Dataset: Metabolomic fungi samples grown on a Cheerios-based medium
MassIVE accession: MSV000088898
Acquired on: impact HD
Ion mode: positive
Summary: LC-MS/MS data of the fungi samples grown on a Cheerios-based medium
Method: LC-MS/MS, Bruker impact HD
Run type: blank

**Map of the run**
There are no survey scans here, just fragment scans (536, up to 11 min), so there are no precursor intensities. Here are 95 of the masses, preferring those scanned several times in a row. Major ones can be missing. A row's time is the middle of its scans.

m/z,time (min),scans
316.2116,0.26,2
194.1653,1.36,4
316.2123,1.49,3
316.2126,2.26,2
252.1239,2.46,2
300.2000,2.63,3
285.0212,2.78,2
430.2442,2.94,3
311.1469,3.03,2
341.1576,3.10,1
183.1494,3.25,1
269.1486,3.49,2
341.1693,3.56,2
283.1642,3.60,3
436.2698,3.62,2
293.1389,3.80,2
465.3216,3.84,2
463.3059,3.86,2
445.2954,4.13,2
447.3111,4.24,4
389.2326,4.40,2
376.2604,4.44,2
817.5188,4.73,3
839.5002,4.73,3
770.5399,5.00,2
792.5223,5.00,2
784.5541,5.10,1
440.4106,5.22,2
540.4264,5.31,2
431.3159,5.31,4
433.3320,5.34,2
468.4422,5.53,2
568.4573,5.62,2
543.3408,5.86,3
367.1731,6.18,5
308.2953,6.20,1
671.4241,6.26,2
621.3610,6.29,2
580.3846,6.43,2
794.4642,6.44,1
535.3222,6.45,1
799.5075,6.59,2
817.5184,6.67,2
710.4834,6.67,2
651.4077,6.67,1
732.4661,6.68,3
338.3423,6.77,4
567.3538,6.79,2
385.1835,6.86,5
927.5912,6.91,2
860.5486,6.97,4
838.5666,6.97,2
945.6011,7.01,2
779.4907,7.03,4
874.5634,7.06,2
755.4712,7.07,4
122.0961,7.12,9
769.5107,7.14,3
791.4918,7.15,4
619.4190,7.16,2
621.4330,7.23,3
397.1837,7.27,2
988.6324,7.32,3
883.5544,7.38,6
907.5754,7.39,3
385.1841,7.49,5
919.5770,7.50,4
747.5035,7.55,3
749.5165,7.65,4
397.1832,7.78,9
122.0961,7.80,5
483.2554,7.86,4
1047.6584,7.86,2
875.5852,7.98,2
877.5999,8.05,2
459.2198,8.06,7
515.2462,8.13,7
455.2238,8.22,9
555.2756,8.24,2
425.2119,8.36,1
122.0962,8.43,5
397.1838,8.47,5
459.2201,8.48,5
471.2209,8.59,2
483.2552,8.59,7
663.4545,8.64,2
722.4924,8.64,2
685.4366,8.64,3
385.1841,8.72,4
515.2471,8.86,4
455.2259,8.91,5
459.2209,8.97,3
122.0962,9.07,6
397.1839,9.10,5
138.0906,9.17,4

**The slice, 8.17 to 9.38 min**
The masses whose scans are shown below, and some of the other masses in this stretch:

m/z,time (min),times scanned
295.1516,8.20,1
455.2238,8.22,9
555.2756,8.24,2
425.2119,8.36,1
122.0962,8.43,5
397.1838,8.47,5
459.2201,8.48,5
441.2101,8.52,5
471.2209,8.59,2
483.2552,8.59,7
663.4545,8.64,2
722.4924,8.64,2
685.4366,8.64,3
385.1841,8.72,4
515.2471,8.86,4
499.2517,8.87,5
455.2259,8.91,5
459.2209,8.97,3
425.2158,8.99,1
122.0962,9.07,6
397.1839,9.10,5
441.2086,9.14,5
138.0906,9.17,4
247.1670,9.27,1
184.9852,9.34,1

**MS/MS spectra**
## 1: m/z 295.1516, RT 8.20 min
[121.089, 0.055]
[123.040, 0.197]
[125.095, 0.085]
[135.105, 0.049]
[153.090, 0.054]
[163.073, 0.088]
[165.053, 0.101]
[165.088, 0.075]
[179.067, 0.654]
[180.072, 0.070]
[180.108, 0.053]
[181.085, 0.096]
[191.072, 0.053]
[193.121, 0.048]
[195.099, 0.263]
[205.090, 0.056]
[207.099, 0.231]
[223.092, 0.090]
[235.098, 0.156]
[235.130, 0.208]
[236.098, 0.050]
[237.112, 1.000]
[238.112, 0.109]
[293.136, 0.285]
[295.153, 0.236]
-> Ion formula probably C14H24NaO5+. Estimated probability 0.80.
Peak formulas, by exact mass: 295.153 = C14H24NaO5+ (precursor); 235.130 = C12H20NaO3+ loss of C2H4O2; 223.092 = C10H16NaO4+ loss of C4H8O; 207.099 = C10H16NaO3+ loss of C4H8O2; 195.099 = C9H16NaO3+ loss of C5H8O2; 193.121 = C12H17O2+; 181.085 = C10H13O3+; 179.067 = C8H12NaO3+ loss of C6H12O2; 165.088 = C8H14NaO2+ loss of C6H10O3; 165.053 = C7H10NaO3+ loss of C7H14O2; 163.073 = C8H12NaO2+ loss of C6H12O3; 153.090 = C9H13O2+ loss of C5H11NaO3; 125.095 = C8H13O+ loss of C6H11NaO4
Possible structures for C14H24O5 [M+Na]+ (probability): 1,2-bis[(4S)-2,2-dimethyl-1,3-dioxolan-4-yl]but-3-en-2-ol, C=CC(O)(CC1COC(C)(C)O1)C1COC(C)(C)O1 0.16; something else 0.84

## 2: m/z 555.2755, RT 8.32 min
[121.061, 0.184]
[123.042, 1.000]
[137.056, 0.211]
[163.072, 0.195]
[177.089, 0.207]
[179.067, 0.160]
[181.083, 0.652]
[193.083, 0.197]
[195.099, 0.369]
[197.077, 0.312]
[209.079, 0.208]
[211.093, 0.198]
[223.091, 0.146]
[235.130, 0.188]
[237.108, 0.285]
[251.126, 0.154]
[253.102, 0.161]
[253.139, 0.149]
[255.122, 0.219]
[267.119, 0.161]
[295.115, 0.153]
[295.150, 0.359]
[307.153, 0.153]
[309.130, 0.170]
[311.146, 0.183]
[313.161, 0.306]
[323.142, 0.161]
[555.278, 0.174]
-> Ion formula probably C26H44NaO11+. A better scan would help confirm this. Estimated probability 0.52.
Peak formulas, by exact mass: 555.278 = C26H44NaO11+ (precursor); 313.161 = C14H26NaO6+; 309.130 = C14H22NaO6+; 295.150 = C14H24NaO5+; 267.119 = C12H20NaO5+; 255.122 = C13H19O5+; 253.139 = C12H22NaO4+; 253.102 = C20H13+; 237.108 = C11H18NaO4+; 235.130 = C12H20NaO3+; 211.093 = C9H16NaO4+; 197.077 = C8H14NaO4+; 195.099 = C9H16NaO3+; 193.083 = C9H14NaO3+; 181.083 = C8H14NaO3+; 179.067 = C8H12NaO3+; 163.072 = C8H12NaO2+; 121.061 = C6H10NaO+

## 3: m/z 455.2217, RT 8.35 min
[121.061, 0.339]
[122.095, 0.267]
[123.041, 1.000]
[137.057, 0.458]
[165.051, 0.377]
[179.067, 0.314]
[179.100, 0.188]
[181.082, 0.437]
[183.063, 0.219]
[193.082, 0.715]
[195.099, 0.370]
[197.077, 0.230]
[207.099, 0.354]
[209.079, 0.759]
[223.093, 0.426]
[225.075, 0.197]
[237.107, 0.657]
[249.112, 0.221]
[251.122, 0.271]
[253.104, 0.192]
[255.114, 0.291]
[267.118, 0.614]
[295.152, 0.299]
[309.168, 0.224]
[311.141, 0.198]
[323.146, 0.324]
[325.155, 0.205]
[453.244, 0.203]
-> Ion C21H36NaO9+, likely [M+Na]+ of C21H36O9; structure open. Estimated probability 0.88.
Peak formulas, by exact mass: 323.146 = C15H24NaO6+ loss of C6H12O3; 267.118 = C12H20NaO5+ loss of C9H16O4; 253.104 = C11H18NaO5+; 249.112 = C14H17O4+; 223.093 = C10H16NaO4+; 207.099 = C10H16NaO3+; 197.077 = C8H14NaO4+; 195.099 = C9H16NaO3+; 193.082 = C9H14NaO3+; 183.063 = C7H12NaO4+; 181.082 = C8H14NaO3+; 179.067 = C8H12NaO3+; 165.051 = C7H10NaO3+; 121.061 = C6H10NaO+

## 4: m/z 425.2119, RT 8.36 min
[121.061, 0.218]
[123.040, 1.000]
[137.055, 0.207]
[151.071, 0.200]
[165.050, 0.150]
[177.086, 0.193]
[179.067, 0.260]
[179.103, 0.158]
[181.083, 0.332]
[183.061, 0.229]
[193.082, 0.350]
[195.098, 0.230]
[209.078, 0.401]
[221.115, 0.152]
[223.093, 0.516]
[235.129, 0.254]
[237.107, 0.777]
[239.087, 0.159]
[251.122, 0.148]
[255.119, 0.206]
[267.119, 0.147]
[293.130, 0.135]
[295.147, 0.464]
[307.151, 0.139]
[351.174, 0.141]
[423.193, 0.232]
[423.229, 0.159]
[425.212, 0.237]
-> Ion C20H34NaO8+, likely [M+Na]+ of C20H34O8; structure open. A better scan would help confirm this. Estimated probability 0.81.
Peak formulas, by exact mass: 425.212 = C20H34NaO8+ (precursor); 307.151 = C15H24NaO5+ loss of C5H10O3; 267.119 = C12H20NaO5+ loss of C8H14O3; 255.119 = C11H20NaO5+ loss of C9H14O3; 239.087 = C10H16NaO5+ loss of C10H18O3; 237.107 = C11H18NaO4+ loss of C9H16O4; 235.129 = C12H20NaO3+ loss of C8H14O5; 223.093 = C10H16NaO4+; 221.115 = C11H18NaO3+; 195.098 = C9H16NaO3+; 193.082 = C9H14NaO3+; 183.061 = C7H12NaO4+; 181.083 = C8H14NaO3+; 179.103 = C9H16NaO2+; 179.067 = C8H12NaO3+; 121.061 = C6H10NaO+

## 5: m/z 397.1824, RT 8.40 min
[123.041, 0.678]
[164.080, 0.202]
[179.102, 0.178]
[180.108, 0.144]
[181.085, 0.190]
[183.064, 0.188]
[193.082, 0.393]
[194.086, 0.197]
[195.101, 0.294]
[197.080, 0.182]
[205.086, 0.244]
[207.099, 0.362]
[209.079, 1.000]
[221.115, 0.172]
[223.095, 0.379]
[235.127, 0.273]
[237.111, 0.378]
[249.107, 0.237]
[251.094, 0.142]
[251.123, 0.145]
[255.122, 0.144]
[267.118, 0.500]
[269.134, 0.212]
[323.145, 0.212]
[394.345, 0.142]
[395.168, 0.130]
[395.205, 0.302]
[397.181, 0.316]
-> Ion C18H30NaO8+, likely [M+Na]+ of C18H30O8; structure open. A better scan would help confirm this. Estimated probability 0.82.
Peak formulas, by exact mass: 397.181 = C18H30NaO8+ (precursor); 323.145 = C15H24NaO6+ loss of C3H6O2; 269.134 = C12H22NaO5+ loss of C6H8O3; 267.118 = C12H20NaO5+ loss of C6H10O3; 255.122 = C13H19O5+ loss of C5H11NaO3; 251.123 = C12H20NaO4+ loss of C6H10O4; 207.099 = C10H16NaO3+ loss of C8H14O5; 205.086 = C12H13O3+; 195.101 = C11H15O3+; 193.082 = C9H14NaO3+

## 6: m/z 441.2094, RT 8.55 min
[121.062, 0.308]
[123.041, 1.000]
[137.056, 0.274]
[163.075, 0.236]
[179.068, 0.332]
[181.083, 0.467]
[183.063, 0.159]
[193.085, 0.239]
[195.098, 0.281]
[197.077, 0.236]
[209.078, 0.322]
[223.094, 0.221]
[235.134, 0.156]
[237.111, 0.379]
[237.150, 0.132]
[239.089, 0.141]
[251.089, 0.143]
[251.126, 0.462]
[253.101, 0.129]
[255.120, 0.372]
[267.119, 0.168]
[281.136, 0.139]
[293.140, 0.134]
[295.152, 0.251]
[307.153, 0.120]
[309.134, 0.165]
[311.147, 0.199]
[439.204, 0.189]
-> Probably not a sample metabolite as such: magnesium adduct ion, MgC17H34N2O8Na+. Estimated probability 0.56.

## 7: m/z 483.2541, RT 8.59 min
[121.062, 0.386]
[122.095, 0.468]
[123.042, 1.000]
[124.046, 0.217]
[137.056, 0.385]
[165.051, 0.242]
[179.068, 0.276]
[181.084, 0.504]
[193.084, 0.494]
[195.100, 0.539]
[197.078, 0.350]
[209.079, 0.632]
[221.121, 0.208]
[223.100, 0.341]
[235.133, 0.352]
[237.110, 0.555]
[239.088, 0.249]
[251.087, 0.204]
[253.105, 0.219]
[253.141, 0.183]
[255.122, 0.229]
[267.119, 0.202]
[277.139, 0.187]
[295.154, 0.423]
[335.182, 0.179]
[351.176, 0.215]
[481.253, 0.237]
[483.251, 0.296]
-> Ion formula probably C23H40NaO9+. A better scan would help confirm this. Estimated probability 0.60.
Peak formulas, by exact mass: 483.251 = C23H40NaO9+ (precursor); 351.176 = C17H28NaO6+ loss of C6H12O3; 335.182 = C17H28NaO5+ loss of C6H12O4; 295.154 = C16H23O5+; 277.139 = C14H22NaO4+; 267.119 = C12H20NaO5+; 255.122 = C13H19O5+; 253.141 = C12H22NaO4+; 239.088 = C10H16NaO5+; 235.133 = C14H19O3+; 197.078 = C8H14NaO4+; 193.084 = C9H14NaO3+; 179.068 = C8H12NaO3+; 165.051 = C7H10NaO3+; 121.062 = C6H10NaO+

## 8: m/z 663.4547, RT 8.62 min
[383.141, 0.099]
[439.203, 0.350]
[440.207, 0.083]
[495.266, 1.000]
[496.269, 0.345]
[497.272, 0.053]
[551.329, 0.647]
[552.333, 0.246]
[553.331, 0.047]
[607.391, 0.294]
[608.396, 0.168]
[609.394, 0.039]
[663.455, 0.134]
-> C42H63O4P, seen as [M+H]+. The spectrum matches Tris(2,4-di-tert-butylphenyl)phosphate, CC(C)(C)c1ccc(OP(=O)(Oc2ccc(C(C)(C)C)cc2C(C)(C)C)Oc2ccc(C(C)(C)C)cc2C(C)(C)C)c(C(C)(C)C)c1 (MSI level 2).
Peak formulas, by exact mass: 663.455 = C42H64O4P+ (precursor); 607.391 = C38H56O4P+ loss of C4H8; 551.329 = C34H48O4P+ loss of C8H16; 495.266 = C30H40O4P+ loss of C12H24; 439.203 = C26H32O4P+; 383.141 = C22H24O4P+

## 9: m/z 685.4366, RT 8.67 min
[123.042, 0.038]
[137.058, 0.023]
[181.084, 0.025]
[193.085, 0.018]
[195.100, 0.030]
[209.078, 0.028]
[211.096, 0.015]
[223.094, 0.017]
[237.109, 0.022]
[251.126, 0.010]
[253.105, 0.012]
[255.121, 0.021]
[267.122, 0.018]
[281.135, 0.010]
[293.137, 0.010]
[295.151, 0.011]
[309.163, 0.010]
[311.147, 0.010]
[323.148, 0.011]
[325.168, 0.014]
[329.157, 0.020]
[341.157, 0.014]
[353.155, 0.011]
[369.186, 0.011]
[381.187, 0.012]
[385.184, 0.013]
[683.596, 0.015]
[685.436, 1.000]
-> Appears at about the same time as scan 8, and together they fit one molecule, C42H63O4P, as [M+H]+ there and [M+Na]+ here. That would make the ion C42H63NaO4P+.

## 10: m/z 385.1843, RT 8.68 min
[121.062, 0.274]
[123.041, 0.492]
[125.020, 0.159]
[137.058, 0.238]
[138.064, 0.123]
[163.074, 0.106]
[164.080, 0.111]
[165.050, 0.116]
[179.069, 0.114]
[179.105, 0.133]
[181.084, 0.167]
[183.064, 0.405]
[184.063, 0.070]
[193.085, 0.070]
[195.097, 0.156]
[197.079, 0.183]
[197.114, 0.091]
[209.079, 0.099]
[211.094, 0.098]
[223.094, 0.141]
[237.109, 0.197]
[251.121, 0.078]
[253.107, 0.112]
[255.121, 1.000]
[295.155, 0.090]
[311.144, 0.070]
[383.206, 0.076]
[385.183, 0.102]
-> Ion formula probably C17H30NaO8+. Estimated probability 0.60.
Peak formulas, by exact mass: 385.183 = C17H30NaO8+ (precursor); 311.144 = C14H24NaO6+ loss of C3H6O2; 295.155 = C16H23O5+; 237.109 = C11H18NaO4+ loss of C6H12O4; 223.094 = C10H16NaO4+ loss of C7H14O4; 211.094 = C9H16NaO4+ loss of C8H14O4; 197.114 = C9H18NaO3+ loss of C8H12O5; 197.079 = C8H14NaO4+ loss of C9H16O4; 195.097 = C9H16NaO3+ loss of C8H14O5; 193.085 = C11H13O3+; 181.084 = C8H14NaO3+; 179.105 = C9H16NaO2+; 125.020 = C4H6NaO3+; 121.062 = C6H10NaO+

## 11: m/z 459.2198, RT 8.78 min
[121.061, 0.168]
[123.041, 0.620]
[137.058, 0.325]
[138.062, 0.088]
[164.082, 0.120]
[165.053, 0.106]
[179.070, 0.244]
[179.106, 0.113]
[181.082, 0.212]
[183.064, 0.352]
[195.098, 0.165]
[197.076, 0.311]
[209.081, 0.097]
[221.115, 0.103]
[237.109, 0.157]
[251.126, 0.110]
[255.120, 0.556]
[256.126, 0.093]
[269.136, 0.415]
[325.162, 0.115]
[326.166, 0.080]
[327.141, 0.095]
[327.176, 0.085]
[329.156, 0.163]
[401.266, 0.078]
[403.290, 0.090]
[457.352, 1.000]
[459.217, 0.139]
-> Probably not a sample metabolite as such: magnesium adduct ion, MgC16H38N3O8Cl+. Estimated probability 0.85.

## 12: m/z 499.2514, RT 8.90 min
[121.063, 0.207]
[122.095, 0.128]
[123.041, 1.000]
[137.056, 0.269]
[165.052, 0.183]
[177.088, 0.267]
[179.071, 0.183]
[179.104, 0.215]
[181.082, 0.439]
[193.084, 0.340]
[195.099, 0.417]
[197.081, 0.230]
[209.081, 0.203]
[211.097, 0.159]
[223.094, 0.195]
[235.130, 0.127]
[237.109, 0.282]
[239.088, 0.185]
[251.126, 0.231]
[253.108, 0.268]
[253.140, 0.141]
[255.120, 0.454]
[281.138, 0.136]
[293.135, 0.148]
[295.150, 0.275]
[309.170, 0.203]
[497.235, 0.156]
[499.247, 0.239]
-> Tentative formulas, best first: C23H40NaO10+, score 0.15. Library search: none.

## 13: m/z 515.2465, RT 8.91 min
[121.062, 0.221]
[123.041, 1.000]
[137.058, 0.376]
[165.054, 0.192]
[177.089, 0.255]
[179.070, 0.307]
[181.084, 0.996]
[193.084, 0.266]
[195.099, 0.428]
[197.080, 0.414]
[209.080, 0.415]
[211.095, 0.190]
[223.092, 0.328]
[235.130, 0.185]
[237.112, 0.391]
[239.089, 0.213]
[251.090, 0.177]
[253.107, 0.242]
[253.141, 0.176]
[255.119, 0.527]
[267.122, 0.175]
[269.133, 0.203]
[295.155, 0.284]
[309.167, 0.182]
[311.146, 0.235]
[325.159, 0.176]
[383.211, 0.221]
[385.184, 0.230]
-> Ion formula probably C21H35N6O9+. This spectrum alone may not be enough to confirm it. Estimated probability 0.70.
Peak formulas, by exact mass: 383.211 = C14H31N4O8+ loss of C7H4N2O; 295.155 = C16H23O5+; 197.080 = C10H13O4+; 195.099 = C7H11N6O+; 193.084 = C7H9N6O+; 181.084 = C6H9N6O+; 179.070 = C10H11O3+; 165.054 = C9H9O3+

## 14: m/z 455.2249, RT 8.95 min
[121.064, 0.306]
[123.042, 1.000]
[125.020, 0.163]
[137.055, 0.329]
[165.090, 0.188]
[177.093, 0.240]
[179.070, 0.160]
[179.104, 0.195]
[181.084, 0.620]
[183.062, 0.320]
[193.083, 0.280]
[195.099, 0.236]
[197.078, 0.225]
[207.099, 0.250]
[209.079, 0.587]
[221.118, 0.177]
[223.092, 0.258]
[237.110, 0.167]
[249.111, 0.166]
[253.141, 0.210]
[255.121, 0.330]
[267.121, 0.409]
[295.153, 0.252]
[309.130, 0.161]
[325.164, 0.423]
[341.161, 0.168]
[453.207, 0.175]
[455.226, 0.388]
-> Ion C21H36NaO9+, likely [M+Na]+ of C21H36O9; structure open. A better scan would help confirm this. Estimated probability 0.73.
Peak formulas, by exact mass: 455.226 = C21H36NaO9+ (precursor); 341.161 = C17H25O7+; 309.130 = C14H22NaO6+ loss of C7H14O3; 253.141 = C12H22NaO4+; 237.110 = C11H18NaO4+; 223.092 = C10H16NaO4+; 221.118 = C13H17O3+; 207.099 = C10H16NaO3+; 197.078 = C8H14NaO4+; 195.099 = C9H16NaO3+; 193.083 = C9H14NaO3+; 183.062 = C7H12NaO4+; 181.084 = C8H14NaO3+; 179.104 = C9H16NaO2+; 179.070 = C10H11O3+; 125.020 = C4H6NaO3+; 121.064 = C8H9O+

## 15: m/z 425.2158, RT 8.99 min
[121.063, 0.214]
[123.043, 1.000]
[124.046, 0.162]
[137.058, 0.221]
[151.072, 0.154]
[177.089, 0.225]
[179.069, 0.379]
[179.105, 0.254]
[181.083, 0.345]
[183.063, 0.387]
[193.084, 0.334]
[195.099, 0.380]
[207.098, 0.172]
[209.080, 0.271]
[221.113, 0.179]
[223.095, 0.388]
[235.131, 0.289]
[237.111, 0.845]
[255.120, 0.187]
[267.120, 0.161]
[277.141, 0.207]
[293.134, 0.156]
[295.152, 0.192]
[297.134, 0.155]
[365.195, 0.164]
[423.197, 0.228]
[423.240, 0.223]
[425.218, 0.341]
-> Ion formula probably C20H34NaO8+. A better scan would help confirm this. Estimated probability 0.67.
Peak formulas, by exact mass: 425.218 = C20H34NaO8+ (precursor); 297.134 = C15H21O6+; 293.134 = C14H22NaO5+ loss of C6H12O3; 277.141 = C14H22NaO4+ loss of C6H12O4; 267.120 = C12H20NaO5+ loss of C8H14O3; 255.120 = C11H20NaO5+ loss of C9H14O3; 237.111 = C13H17O4+; 221.113 = C11H18NaO3+; 207.098 = C10H16NaO3+; 195.099 = C9H16NaO3+; 183.063 = C7H12NaO4+; 181.083 = C8H14NaO3+; 151.072 = C7H12NaO2+

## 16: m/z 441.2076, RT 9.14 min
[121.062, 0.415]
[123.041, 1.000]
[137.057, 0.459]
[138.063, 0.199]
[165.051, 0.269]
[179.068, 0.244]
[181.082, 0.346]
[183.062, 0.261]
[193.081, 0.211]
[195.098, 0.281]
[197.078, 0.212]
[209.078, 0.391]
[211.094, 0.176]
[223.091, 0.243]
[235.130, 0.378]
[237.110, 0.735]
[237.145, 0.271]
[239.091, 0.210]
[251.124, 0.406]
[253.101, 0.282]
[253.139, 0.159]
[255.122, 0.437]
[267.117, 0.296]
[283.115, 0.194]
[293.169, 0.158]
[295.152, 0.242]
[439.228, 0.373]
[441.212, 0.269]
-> Ion C20H34NaO9+, likely [M+Na]+ of C20H34O9; structure open. A better scan would help confirm this. Estimated probability 0.74.
Peak formulas, by exact mass: 441.212 = C20H34NaO9+ (precursor); 283.115 = C12H20NaO6+ loss of C8H14O3; 255.122 = C13H19O5+ loss of C7H15NaO4; 253.139 = C12H22NaO4+ loss of C8H12O5; 251.124 = C12H20NaO4+ loss of C8H14O5; 239.091 = C12H15O5+; 237.145 = C12H22NaO3+; 237.110 = C11H18NaO4+; 235.130 = C12H20NaO3+; 197.078 = C8H14NaO4+; 195.098 = C9H16NaO3+; 183.062 = C7H12NaO4+; 181.082 = C8H14NaO3+; 179.068 = C8H12NaO3+; 165.051 = C7H10NaO3+; 121.062 = C6H10NaO+

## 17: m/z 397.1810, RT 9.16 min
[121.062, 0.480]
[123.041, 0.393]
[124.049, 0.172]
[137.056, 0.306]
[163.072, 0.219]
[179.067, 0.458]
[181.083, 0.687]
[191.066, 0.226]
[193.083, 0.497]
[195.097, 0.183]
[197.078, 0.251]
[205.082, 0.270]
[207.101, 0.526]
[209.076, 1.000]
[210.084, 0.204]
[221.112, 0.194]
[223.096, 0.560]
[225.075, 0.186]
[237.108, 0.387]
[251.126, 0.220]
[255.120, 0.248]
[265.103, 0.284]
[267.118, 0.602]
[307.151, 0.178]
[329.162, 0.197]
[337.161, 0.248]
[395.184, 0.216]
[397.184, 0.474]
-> Ion C18H30NaO8+, likely [M+Na]+ of C18H30O8; structure open. A better scan would help confirm this. Estimated probability 0.82.
Peak formulas, by exact mass: 397.184 = C18H30NaO8+ (precursor); 337.161 = C16H26NaO6+ loss of C2H4O2; 329.162 = C16H25O7+ loss of C2H5NaO; 267.118 = C12H20NaO5+ loss of C6H10O3; 265.103 = C12H18NaO5+ loss of C6H12O3; 237.108 = C11H18NaO4+ loss of C7H12O4; 225.075 = C11H13O5+; 223.096 = C12H15O4+; 207.101 = C12H15O3+; 205.082 = C10H14NaO3+ loss of C8H16O5; 197.078 = C8H14NaO4+; 195.097 = C9H16NaO3+; 193.083 = C9H14NaO3+; 191.066 = C9H12NaO3+; 181.083 = C8H14NaO3+; 179.067 = C8H12NaO3+; 163.072 = C8H12NaO2+; 121.062 = C6H10NaO+

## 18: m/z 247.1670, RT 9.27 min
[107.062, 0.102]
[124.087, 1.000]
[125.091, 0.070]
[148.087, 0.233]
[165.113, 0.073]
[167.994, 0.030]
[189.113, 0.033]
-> Ion formula probably C12H19N6+. Estimated probability 0.74.
Peak formulas, by exact mass: 165.113 = C8H13N4+ loss of C4H6N2; 148.087 = C8H10N3+ loss of C4H9N3; 124.087 = C6H10N3+ loss of C6H9N3

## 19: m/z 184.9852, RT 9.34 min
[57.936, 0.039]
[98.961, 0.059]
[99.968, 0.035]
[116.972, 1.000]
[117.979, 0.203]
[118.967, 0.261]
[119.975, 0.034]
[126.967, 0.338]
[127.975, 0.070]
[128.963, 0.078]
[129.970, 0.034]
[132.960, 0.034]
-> Reads as inorganic or metal-containing ion. Estimated probability 0.80.

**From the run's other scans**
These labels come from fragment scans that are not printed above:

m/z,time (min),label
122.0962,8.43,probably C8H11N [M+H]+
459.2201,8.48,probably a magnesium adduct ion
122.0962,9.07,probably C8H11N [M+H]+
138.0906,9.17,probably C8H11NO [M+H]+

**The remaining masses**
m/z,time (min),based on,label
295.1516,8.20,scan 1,tentatively C14H24NaO5+
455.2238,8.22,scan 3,probably C21H36O9 [M+Na]+
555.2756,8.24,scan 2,tentatively C26H44NaO11+
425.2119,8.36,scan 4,probably C20H34O8 [M+Na]+
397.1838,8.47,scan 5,probably C18H30O8 [M+Na]+
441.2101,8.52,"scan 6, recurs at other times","probably a magnesium adduct ion (perhaps background, or a peak's tail)"
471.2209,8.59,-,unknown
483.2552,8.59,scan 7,tentatively C23H40NaO9+
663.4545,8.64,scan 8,"putatively Tris(2,4-di-tert-butylphenyl)phosphate, C42H63O4P [M+H]+, usually a lab contaminant"
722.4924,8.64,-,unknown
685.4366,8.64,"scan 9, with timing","probably [M+Na]+ of the molecule that gives 663.4545 (putatively Tris(2,4-di-tert-butylphenyl)phosphate), usually a lab contaminant"
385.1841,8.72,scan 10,tentatively C17H30NaO8+
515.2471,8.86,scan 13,tentatively C21H35N6O9+
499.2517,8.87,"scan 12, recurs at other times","unknown (perhaps background, or a peak's tail)"
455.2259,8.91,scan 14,probably C21H36O9 [M+Na]+
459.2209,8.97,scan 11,probably a magnesium adduct ion
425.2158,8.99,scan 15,tentatively C20H34NaO8+
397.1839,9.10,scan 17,probably C18H30O8 [M+Na]+
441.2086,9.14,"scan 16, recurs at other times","probably C20H34O9 [M+Na]+ (perhaps background, or a peak's tail)"
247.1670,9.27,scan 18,tentatively C12H19N6+
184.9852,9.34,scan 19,probably an inorganic or metal-containing ion

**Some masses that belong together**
- At 8.64 min, 2 masses probably come from one molecule, putatively Tris(2,4-di-tert-butylphenyl)phosphate (C42H63O4P), usually a lab contaminant: 663.4545 [M+H]+ and 685.4366 [M+Na]+.